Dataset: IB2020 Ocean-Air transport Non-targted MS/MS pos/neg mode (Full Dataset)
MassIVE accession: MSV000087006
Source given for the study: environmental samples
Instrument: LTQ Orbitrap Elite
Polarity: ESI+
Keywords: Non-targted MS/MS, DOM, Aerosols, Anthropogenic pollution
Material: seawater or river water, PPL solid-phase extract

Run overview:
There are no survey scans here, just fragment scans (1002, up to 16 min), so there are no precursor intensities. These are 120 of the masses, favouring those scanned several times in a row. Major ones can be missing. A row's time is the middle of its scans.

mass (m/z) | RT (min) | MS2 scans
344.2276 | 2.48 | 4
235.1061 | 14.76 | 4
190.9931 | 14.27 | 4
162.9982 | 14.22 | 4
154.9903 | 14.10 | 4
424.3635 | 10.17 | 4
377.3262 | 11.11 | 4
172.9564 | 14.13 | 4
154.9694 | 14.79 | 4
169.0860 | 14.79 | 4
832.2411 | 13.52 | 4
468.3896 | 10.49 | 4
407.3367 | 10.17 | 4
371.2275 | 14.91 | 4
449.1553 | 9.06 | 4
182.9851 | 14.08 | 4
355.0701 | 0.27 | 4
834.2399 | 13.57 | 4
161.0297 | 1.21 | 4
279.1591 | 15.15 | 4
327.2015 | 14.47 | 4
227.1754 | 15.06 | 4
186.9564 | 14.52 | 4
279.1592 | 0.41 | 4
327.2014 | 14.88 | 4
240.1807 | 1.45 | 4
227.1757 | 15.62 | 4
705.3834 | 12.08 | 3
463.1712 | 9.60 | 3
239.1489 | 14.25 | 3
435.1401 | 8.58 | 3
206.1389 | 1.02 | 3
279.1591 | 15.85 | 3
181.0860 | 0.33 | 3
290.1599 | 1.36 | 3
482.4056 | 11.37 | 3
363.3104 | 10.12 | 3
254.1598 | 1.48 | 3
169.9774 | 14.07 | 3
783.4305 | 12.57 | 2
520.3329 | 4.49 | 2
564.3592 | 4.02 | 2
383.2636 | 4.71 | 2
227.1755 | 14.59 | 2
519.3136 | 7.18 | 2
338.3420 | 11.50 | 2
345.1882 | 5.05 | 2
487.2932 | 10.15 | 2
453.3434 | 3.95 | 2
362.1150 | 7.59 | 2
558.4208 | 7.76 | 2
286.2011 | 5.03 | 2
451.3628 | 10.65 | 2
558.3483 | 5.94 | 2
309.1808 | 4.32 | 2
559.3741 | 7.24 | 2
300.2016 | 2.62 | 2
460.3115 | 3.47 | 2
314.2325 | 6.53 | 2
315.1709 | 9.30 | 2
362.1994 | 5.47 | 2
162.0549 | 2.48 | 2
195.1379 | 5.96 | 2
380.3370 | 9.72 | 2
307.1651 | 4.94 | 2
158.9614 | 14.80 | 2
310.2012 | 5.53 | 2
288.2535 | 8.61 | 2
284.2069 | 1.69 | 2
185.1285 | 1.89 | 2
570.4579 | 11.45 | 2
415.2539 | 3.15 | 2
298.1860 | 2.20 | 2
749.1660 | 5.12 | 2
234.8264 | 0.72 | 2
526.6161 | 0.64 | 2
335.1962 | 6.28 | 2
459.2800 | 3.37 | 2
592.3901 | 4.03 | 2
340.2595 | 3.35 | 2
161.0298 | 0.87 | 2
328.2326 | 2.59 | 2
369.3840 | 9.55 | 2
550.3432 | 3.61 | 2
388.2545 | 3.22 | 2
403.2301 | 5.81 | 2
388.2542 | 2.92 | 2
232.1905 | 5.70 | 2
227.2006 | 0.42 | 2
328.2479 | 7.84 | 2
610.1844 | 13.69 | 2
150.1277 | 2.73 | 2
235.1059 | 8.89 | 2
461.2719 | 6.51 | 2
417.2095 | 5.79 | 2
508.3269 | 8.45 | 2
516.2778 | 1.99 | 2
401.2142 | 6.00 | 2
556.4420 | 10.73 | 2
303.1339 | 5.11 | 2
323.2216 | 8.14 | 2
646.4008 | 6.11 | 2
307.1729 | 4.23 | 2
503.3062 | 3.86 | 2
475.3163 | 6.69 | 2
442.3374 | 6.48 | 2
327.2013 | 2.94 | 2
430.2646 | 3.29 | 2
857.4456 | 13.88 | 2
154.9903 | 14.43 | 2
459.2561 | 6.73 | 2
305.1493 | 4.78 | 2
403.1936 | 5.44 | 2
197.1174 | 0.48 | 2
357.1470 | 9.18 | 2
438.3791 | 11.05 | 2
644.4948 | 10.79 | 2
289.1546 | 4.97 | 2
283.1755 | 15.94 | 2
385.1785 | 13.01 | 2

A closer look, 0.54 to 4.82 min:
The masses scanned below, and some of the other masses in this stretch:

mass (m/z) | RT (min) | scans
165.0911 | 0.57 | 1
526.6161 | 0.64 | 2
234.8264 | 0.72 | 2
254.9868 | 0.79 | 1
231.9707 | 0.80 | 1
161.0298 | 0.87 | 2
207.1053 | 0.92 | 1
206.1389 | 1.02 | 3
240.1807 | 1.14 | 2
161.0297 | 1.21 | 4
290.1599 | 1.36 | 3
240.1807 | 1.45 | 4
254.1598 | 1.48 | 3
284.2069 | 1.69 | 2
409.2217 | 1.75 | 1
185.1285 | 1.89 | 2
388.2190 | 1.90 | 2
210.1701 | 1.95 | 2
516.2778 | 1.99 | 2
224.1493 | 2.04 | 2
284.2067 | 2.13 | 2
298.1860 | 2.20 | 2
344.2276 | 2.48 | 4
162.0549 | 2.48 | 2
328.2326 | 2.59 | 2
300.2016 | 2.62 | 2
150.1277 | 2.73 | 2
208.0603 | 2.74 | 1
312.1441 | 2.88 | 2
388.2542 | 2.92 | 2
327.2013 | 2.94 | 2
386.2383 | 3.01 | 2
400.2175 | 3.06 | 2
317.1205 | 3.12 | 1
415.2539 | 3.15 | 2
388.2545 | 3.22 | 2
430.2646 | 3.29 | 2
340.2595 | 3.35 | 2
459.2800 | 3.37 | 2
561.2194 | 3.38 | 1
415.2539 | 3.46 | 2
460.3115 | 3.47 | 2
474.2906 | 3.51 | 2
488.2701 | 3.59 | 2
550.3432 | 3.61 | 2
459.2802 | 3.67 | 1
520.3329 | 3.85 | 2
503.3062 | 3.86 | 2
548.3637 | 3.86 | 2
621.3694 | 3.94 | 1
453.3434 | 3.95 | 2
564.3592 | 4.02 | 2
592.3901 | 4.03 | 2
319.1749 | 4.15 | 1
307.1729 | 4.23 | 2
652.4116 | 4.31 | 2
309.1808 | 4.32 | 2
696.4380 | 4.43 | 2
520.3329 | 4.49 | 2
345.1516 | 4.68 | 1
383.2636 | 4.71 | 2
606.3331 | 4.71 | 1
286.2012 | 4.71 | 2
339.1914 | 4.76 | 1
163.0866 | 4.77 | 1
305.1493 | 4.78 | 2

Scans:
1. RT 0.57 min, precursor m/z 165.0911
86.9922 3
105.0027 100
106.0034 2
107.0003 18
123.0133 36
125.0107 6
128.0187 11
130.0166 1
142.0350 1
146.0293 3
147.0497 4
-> Best ion formula, uncertain: C10H13O2+. Much of the strong signal is not assigned to this ion.

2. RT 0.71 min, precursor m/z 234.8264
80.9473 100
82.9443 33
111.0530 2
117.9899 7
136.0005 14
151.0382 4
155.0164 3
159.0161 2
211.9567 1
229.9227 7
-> Likely inorganic or metal-containing ion. Confidence 0.80.

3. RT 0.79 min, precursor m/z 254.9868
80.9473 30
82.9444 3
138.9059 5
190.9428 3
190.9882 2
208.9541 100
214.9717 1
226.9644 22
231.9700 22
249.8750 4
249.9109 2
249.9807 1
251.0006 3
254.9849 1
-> Likely inorganic or metal-containing ion. Confidence 0.80.

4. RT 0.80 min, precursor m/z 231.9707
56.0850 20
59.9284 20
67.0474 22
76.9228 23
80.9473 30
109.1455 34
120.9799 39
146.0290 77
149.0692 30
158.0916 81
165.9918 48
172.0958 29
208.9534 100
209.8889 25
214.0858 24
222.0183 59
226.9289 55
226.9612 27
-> Likely inorganic or metal-containing ion. This scan alone may not settle the call. Confidence 0.78.

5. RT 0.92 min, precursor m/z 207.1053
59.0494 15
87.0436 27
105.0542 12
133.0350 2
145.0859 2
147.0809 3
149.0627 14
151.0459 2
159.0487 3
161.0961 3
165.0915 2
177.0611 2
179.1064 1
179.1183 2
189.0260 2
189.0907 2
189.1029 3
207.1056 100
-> Ranked ion formulas (unconfirmed): C9H19O3S+ 0.59. If right, neutral C9H18O3S, [M+H]+. Assuming C9H19O3S+: peaks explained: 149.0627 C6H13O2S+, 145.0859 C7H13O3+, 105.0542 C4H9O3+, 87.0436 C4H7O2+, 59.0494 C3H7O+. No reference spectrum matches.

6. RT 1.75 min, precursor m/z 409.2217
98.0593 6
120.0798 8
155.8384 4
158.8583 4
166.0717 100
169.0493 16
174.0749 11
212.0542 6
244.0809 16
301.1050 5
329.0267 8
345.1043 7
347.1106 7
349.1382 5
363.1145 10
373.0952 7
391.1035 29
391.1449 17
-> Small ions: 169.0493 C8H9O4+, 166.0717 C6H8N5O+, 98.0593 C5H8NO+. Formula: undetermined. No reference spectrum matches.

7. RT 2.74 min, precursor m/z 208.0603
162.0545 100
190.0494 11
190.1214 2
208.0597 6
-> C10H10NO4+; most likely C10H9NO4 as [M+H]+. No structure assigned. Confidence 0.73.
Ranked candidates for C10H9NO4 [M+H]+:
- 6,8-dihydroxy-3,4-dihydroisoquinoline-3-carboxylic acid, O=C(O)C1Cc2cc(O)cc(O)c2C=N1, p=0.14
- JS-1, O=C(O)C1Cc2cc(O)c(O)cc2C=N1, p=0.09
- 2-methyl-5,6-dioxo-1,3-dihydroindole-2-carboxylic acid, CC1(C(=O)O)CC2=CC(=O)C(=O)C=C2N1, p=0.06
- not listed, p=0.71
Peak formulas, by exact mass:
- 208.0597 = C10H10NO4+ precursor
- 190.0494 = C10H8NO3+ loss of H2O
- 162.0545 = C9H8NO2+ loss of CH2O2

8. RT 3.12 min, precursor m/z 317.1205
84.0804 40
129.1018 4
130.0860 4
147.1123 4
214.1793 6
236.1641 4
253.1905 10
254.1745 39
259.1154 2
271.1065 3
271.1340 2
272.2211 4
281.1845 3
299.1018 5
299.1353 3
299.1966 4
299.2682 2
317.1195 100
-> Small ions: 147.1123 C6H15N2O2+, 130.0860 C6H12NO2+, 129.1018 C6H13N2O+, 84.0804 C5H10N+. Formula: undetermined. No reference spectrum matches.

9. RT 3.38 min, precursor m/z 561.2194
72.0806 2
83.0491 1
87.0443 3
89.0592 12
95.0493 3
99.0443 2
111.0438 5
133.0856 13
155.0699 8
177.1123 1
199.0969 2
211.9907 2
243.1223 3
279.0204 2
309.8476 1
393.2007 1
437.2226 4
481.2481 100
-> Small ions: 155.0699 C8H11O3+, 133.0856 C6H13O3+, 89.0592 C4H9O2+. Formula: undetermined. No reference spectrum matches.

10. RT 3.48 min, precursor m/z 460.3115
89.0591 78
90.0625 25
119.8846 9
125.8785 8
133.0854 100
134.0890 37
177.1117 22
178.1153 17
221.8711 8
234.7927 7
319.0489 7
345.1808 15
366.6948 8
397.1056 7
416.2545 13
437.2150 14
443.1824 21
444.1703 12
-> C20H46NO10+; most likely C20H42O10 as [M+NH4]+. No structure assigned. This scan alone may not settle the call. Confidence 0.73.
Ranked candidates for C20H42O10 [M+NH4]+:
- OCCOCCOCCOCCOCCCCOCCOCCOCCOCCO, p=0.26
- PEG-10EO, CCOCCOCCOCCOCCOCCOCCOCCOCCOCCO, p=0.07
- not listed, p=0.67
Peak formulas, by exact mass:
- 177.1117 = C8H17O4+
- 133.0854 = C6H13O3+
- 89.0591 = C4H9O2+

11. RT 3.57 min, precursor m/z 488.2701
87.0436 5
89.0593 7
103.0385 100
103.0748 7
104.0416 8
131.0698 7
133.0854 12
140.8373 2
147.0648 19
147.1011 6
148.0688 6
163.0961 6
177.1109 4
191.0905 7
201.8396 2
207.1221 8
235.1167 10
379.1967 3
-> C20H42NO12+; most likely C20H38O12 as [M+NH4]+. No structure assigned. Confidence 0.89.
Ranked candidates for C20H38O12 [M+NH4]+:
- CCOC(=O)COCCOCCOCCOCCOCCOCCOCCOCC(=O)O (in silico), p=0.15
- COC(=O)CCOCCOCCOCCOCCOCCOCCOCCOCC(=O)O, p=0.13
- COC(=O)COCCOCCOCCOCCOCCOCCOCCOCC(=O)OC, p=0.04
- CC(=O)OCCOCCOCCOCCOCCOCCOCCOCCOCC(=O)O, p=0.03
- not listed, p=0.65
Peak formulas, by exact mass:
- 235.1167 = C10H19O6+
- 207.1221 = C9H19O5+
- 191.0905 = C8H15O5+
- 177.1109 = C8H17O4+
- 163.0961 = C7H15O4+
- 147.1011 = C7H15O3+
- 147.0648 = C6H11O4+
- 133.0854 = C6H13O3+
- 131.0698 = C6H11O3+
- 103.0748 = C5H11O2+
- 103.0385 = C4H7O3+
- 89.0593 = C4H9O2+
- 87.0436 = C4H7O2+

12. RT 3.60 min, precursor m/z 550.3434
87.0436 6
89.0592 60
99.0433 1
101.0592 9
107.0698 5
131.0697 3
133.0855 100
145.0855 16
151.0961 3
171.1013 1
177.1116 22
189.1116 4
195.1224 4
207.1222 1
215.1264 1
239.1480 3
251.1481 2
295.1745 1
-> Tentatively OCCOCCOCCOCC(COCCOCCO)(COCCOCCO)COCCOCCO or a related isomer (C23H48O13, [M+NH4]+). Confidence 0.52.
Peak formulas, by exact mass:
- 195.1224 = C8H19O5+
- 189.1116 = C9H17O4+
- 177.1116 = C8H17O4+
- 145.0855 = C7H13O3+
- 133.0855 = C6H13O3+
- 107.0698 = C4H11O3+
- 101.0592 = C5H9O2+
- 89.0592 = C4H9O2+
- 87.0436 = C4H7O2+

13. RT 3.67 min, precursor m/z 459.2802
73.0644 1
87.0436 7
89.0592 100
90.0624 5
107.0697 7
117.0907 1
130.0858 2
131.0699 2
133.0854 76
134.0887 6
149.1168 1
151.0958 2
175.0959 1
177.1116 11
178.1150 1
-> Likely decaethylene glycol, OCCOCCOCCOCCOCCOCCOCCOCCOCCOCCO (C20H42O11, [M+H]+). Confidence 0.71.
Ranked candidates for C20H42O11 [M+H]+:
- decaethylene glycol, OCCOCCOCCOCCOCCOCCOCCOCCOCCOCCO, p=0.71
- not listed, p=0.29
Peak formulas, by exact mass:
- 177.1116 = C8H17O4+
- 133.0854 = C6H13O3+
- 107.0697 = C4H11O3+
- 89.0592 = C4H9O2+
- 87.0436 = C4H7O2+

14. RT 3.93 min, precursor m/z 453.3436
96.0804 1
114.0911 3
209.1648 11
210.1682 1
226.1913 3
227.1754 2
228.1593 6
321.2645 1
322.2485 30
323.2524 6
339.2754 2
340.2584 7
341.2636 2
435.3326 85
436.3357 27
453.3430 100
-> Tentatively O=C1CCCCCNC(=O)CCCCCNC(=O)CCCCCNC(=O)CCCCCN1 (C24H44N4O4, [M+H]+). Confidence 0.65.
Ranked candidates for C24H44N4O4 [M+H]+:
- O=C1CCCCCNC(=O)CCCCCNC(=O)CCCCCNC(=O)CCCCCN1, p=0.65
- not listed, p=0.35
Peak formulas, by exact mass:
- 453.3430 = C24H45N4O4+ precursor
- 435.3326 = C24H43N4O3+ loss of H2O
- 340.2584 = C18H34N3O3+
- 322.2485 = C18H32N3O2+
- 228.1593 = C12H22NO3+
- 209.1648 = C12H21N2O+

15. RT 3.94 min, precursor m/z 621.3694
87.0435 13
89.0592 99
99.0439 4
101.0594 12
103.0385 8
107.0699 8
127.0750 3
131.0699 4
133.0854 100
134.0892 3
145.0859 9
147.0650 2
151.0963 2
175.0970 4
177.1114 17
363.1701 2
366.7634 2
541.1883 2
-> Best ion formula, uncertain: C27H57O15+. Confidence 0.89.
Peak formulas, by exact mass:
- 177.1114 = C8H17O4+
- 145.0859 = C7H13O3+
- 133.0854 = C6H13O3+
- 131.0699 = C6H11O3+
- 107.0699 = C4H11O3+
- 103.0385 = C4H7O3+
- 101.0594 = C5H9O2+
- 89.0592 = C4H9O2+
- 87.0435 = C4H7O2+

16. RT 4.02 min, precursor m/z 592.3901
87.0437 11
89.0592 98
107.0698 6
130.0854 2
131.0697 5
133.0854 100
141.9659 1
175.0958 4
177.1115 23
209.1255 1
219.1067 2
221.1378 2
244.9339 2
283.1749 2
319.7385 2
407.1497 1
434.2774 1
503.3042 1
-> C26H58NO13+; most likely C26H54O13 as [M+NH4]+. No structure assigned. Confidence 0.76.
Ranked candidates for C26H54O13 [M+NH4]+:
- CCOCCOCCOCCOCCOCCOCCOCCOCCOCCOCCOCCOCCO, p=0.43
- OCCOCCOCCOCCOCCOCCCCOCCOCCOCCOCCOCCOCCO, p=0.05
- not listed, p=0.52
Peak formulas, by exact mass:
- 177.1115 = C8H17O4+
- 175.0958 = C8H15O4+
- 133.0854 = C6H13O3+
- 131.0697 = C6H11O3+
- 107.0698 = C4H11O3+
- 89.0592 = C4H9O2+
- 87.0437 = C4H7O2+

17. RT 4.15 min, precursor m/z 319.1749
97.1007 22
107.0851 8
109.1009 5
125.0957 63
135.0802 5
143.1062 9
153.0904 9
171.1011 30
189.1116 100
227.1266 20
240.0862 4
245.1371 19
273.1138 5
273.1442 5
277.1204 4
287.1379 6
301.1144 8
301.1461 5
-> Ranked ion formulas (unconfirmed): C15H27O7+ 0.75. If right, neutral C15H26O7, [M+H]+. Assuming C15H27O7+: fragments: 245.1371 C12H21O5+, 227.1266 C12H19O4+, 189.1116 C9H17O4+, 171.1011 C9H15O3+, 153.0904 C9H13O2+, 143.1062 C8H15O2+, 135.0802 C9H11O+, 125.0957 C8H13O+, 109.1009 C8H13+, 107.0851 C8H11+, 97.1007 C7H13+. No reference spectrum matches.

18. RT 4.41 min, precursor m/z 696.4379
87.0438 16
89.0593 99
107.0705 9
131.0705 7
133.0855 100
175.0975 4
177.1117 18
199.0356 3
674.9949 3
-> Likely HO-PEG15-OH, OCCOCCOCCOCCOCCOCCOCCOCCOCCOCCOCCOCCOCCOCCOCCO (C30H62O16, [M+NH4]+). Confidence 0.89.
Ranked candidates for C30H62O16 [M+NH4]+:
- HO-PEG15-OH, OCCOCCOCCOCCOCCOCCOCCOCCOCCOCCOCCOCCOCCOCCOCCO, p=0.89
- not listed, p=0.11
Peak formulas, by exact mass:
- 177.1117 = C8H17O4+
- 133.0855 = C6H13O3+
- 131.0705 = C6H11O3+
- 107.0705 = C4H11O3+
- 89.0593 = C4H9O2+
- 87.0438 = C4H7O2+

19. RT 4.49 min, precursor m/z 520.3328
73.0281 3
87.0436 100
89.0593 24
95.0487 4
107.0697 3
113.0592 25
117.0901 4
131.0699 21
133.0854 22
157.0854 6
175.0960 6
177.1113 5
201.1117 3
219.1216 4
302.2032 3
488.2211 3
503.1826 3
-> Likely undecaethylene glycol, OCCOCCOCCOCCOCCOCCOCCOCCOCCOCCOCCO (C22H46O12, [M+NH4]+). Confidence 0.71. Class: Organooxygen compounds.
Ranked candidates for C22H46O12 [M+NH4]+:
- undecaethylene glycol, OCCOCCOCCOCCOCCOCCOCCOCCOCCOCCOCCO, p=0.71
- not listed, p=0.29
Peak formulas, by exact mass:
- 177.1113 = C8H17O4+
- 175.0960 = C8H15O4+
- 157.0854 = C8H13O3+
- 133.0854 = C6H13O3+
- 131.0699 = C6H11O3+
- 117.0901 = C6H13O2+
- 113.0592 = C6H9O2+
- 95.0487 = C6H7O+
- 89.0593 = C4H9O2+
- 87.0436 = C4H7O2+

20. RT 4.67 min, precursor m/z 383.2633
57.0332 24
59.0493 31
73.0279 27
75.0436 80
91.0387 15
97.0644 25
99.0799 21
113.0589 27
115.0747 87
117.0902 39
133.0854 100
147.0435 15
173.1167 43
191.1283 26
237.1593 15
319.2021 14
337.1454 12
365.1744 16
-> C18H39O8+; most likely C18H38O8 as [M+H]+. No structure assigned. Confidence 0.89.
Peak formulas, by exact mass:
- 173.1167 = C9H17O3+
- 147.0435 = C9H7O2+
- 133.0854 = C6H13O3+
- 117.0902 = C6H13O2+
- 115.0747 = C6H11O2+
- 113.0589 = C6H9O2+
- 99.0799 = C6H11O+
- 97.0644 = C6H9O+
- 91.0387 = C3H7O3+
- 75.0436 = C3H7O2+
- 73.0279 = C3H5O2+
- 59.0493 = C3H7O+
- 57.0332 = C3H5O+

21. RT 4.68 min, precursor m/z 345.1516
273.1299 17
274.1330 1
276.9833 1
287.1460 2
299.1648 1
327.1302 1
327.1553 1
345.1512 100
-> C14H26NaO8+; most likely C14H26O8 as [M+Na]+. No structure assigned. Confidence 0.77.
Peak formulas, by exact mass:
- 345.1512 = C14H26NaO8+ precursor
- 287.1460 = C12H24NaO6+ loss of C2H2O2
- 273.1299 = C11H22NaO6+ loss of C3H4O2

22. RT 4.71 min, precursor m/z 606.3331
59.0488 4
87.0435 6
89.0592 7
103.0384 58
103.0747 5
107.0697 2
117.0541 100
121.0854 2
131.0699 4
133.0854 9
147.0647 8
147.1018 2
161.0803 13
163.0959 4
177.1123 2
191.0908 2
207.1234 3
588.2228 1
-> Likely COC(=O)COCCOCCOCCOCCOCCOCCOCCOCCOCCOCCOCC(=O)O (C25H48O15, [M+NH4]+). Confidence 0.71.
Ranked candidates for C25H48O15 [M+NH4]+:
- COC(=O)COCCOCCOCCOCCOCCOCCOCCOCCOCCOCCOCC(=O)O, p=0.71
- not listed, p=0.29
Peak formulas, by exact mass:
- 161.0803 = C7H13O4+
- 147.0647 = C6H11O4+
- 133.0854 = C6H13O3+
- 117.0541 = C5H9O3+
- 103.0747 = C5H11O2+
- 103.0384 = C4H7O3+
- 89.0592 = C4H9O2+
- 87.0435 = C4H7O2+
- 59.0488 = C3H7O+

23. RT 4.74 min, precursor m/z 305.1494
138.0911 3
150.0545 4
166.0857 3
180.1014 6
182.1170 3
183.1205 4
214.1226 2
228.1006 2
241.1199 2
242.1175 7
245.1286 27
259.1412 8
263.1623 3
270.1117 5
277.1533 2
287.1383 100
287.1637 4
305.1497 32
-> C16H21N2O4+; most likely C16H20N2O4 as [M+H]+. No structure assigned. Confidence 0.88.
Ranked candidates for C16H20N2O4 [M+H]+:
- CCC1=C(C=C2NC(=O)C(CCC(=O)O)=C2C)NC(=O)C1C, p=0.07
- CCC1C(=O)NC(C=C2NC(=O)C(CCC(=O)O)=C2C)=C1C, p=0.04
- not listed, p=0.89
Peak formulas, by exact mass:
- 305.1497 = C16H21N2O4+ precursor
- 287.1383 = C16H19N2O3+ loss of H2O
- 270.1117 = C16H16NO3+ loss of H2O + NH3
- 242.1175 = C15H16NO2+ loss of CH5NO2
- 180.1014 = C10H14NO2+

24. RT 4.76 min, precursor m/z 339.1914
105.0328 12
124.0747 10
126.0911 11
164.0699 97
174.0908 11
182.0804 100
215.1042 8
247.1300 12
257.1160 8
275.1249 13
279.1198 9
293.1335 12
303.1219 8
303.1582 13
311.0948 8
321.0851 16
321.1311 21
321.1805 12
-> C17H27N2O5+; most likely C17H26N2O5 as [M+H]+. No structure assigned. Confidence 0.80.
Peak formulas, by exact mass:
- 321.1805 = C17H25N2O4+ loss of H2O
- 257.1160 = C16H17O3+
- 182.0804 = C9H12NO3+
- 174.0908 = C11H12NO+
- 164.0699 = C9H10NO2+
- 126.0911 = C7H12NO+
- 124.0747 = C7H10NO+
- 105.0328 = C7H5O+

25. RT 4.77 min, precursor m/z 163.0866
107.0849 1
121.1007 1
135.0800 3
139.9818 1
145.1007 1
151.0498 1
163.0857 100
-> Best ion formula, uncertain: C9H11N2O+.

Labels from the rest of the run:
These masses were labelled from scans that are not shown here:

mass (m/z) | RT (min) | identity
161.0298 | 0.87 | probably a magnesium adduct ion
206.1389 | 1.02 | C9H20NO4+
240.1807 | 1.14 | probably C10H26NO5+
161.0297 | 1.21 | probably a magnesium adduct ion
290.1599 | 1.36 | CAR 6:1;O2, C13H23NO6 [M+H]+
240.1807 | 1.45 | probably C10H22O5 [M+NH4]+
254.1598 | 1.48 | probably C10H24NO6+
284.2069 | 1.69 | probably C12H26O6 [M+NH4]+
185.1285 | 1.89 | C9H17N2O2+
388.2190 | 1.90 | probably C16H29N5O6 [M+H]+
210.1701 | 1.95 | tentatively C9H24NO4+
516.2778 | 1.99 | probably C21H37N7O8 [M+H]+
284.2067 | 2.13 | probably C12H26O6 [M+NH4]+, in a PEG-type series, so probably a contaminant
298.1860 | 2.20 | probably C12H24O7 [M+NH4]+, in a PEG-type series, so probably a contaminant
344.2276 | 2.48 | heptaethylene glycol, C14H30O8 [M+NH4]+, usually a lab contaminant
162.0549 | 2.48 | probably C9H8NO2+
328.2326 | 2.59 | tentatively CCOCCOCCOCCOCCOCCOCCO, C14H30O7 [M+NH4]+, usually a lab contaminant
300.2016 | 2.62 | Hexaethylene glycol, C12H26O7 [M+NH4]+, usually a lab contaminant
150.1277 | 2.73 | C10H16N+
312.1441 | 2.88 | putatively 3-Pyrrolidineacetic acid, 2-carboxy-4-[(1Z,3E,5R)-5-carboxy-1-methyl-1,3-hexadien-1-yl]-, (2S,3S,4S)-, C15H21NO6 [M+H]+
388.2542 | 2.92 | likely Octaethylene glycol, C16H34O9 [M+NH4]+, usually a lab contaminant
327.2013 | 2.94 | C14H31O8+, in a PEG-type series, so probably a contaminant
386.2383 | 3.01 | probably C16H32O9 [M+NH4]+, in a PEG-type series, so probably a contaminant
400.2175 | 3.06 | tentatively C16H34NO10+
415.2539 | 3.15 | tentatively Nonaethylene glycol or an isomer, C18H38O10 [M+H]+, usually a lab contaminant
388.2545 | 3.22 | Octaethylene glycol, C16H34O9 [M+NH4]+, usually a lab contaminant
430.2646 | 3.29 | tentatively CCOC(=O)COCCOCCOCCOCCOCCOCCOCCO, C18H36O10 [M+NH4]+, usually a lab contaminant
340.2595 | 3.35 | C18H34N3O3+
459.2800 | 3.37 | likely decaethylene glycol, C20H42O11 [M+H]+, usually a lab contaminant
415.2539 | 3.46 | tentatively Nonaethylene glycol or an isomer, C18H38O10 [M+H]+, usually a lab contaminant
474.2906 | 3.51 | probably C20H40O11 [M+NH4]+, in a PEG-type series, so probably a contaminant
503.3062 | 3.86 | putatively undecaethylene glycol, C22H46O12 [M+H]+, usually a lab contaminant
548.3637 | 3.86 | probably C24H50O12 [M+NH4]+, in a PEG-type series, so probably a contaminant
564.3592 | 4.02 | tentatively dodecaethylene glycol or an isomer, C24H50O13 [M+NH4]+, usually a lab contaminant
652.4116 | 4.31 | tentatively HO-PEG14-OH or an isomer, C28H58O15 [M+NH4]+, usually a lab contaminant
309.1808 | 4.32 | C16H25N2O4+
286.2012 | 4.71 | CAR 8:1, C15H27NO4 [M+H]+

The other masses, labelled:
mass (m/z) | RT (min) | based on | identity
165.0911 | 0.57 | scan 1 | tentatively C10H13O2+ (the spectrum may be mixed)
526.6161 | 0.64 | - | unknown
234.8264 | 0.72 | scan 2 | probably an inorganic or metal-containing ion
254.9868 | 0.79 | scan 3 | probably an inorganic or metal-containing ion
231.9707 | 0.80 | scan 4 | probably an inorganic or metal-containing ion
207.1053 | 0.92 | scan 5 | unknown
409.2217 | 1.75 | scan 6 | unknown
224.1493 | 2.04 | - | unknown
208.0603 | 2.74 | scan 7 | probably C10H9NO4 [M+H]+
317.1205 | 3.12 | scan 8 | unknown
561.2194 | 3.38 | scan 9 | unknown
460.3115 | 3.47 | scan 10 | probably C20H42O10 [M+NH4]+, in a PEG-type series, so probably a contaminant
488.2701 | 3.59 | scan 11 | probably C20H38O12 [M+NH4]+
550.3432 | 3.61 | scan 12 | tentatively OCCOCCOCCOCC(COCCOCCO)(COCCOCCO)COCCOCCO or an isomer, C23H48O13 [M+NH4]+, usually a lab contaminant
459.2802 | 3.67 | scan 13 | likely decaethylene glycol, C20H42O11 [M+H]+, usually a lab contaminant
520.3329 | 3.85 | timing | probably [M+NH4]+ of the molecule that gives 503.3062 (putatively undecaethylene glycol), usually a lab contaminant
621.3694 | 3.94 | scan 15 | tentatively C27H57O15+
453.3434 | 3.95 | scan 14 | tentatively O=C1CCCCCNC(=O)CCCCCNC(=O)CCCCCNC(=O)CCCCCN1, C24H44N4O4 [M+H]+, usually a lab contaminant
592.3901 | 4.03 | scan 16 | probably C26H54O13 [M+NH4]+, in a PEG-type series, so probably a contaminant
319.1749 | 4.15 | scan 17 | unknown
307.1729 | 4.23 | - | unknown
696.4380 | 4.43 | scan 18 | likely HO-PEG15-OH, C30H62O16 [M+NH4]+, usually a lab contaminant
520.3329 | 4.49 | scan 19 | likely undecaethylene glycol, C22H46O12 [M+NH4]+, usually a lab contaminant
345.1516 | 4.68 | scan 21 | probably C14H26O8 [M+Na]+
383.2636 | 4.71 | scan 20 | probably C18H38O8 [M+H]+
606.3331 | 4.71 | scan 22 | likely COC(=O)COCCOCCOCCOCCOCCOCCOCCOCCOCCOCCOCC(=O)O, C25H48O15 [M+NH4]+, usually a lab contaminant
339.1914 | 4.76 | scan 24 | probably C17H26N2O5 [M+H]+
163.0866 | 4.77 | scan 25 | tentatively C9H11N2O+
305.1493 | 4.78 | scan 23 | probably C16H20N2O4 [M+H]+

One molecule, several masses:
- At 3.86 min, 2 masses probably come from one molecule, putatively undecaethylene glycol (C22H46O12), usually a lab contaminant: 503.3062 [M+H]+ and 520.3329 [M+NH4]+.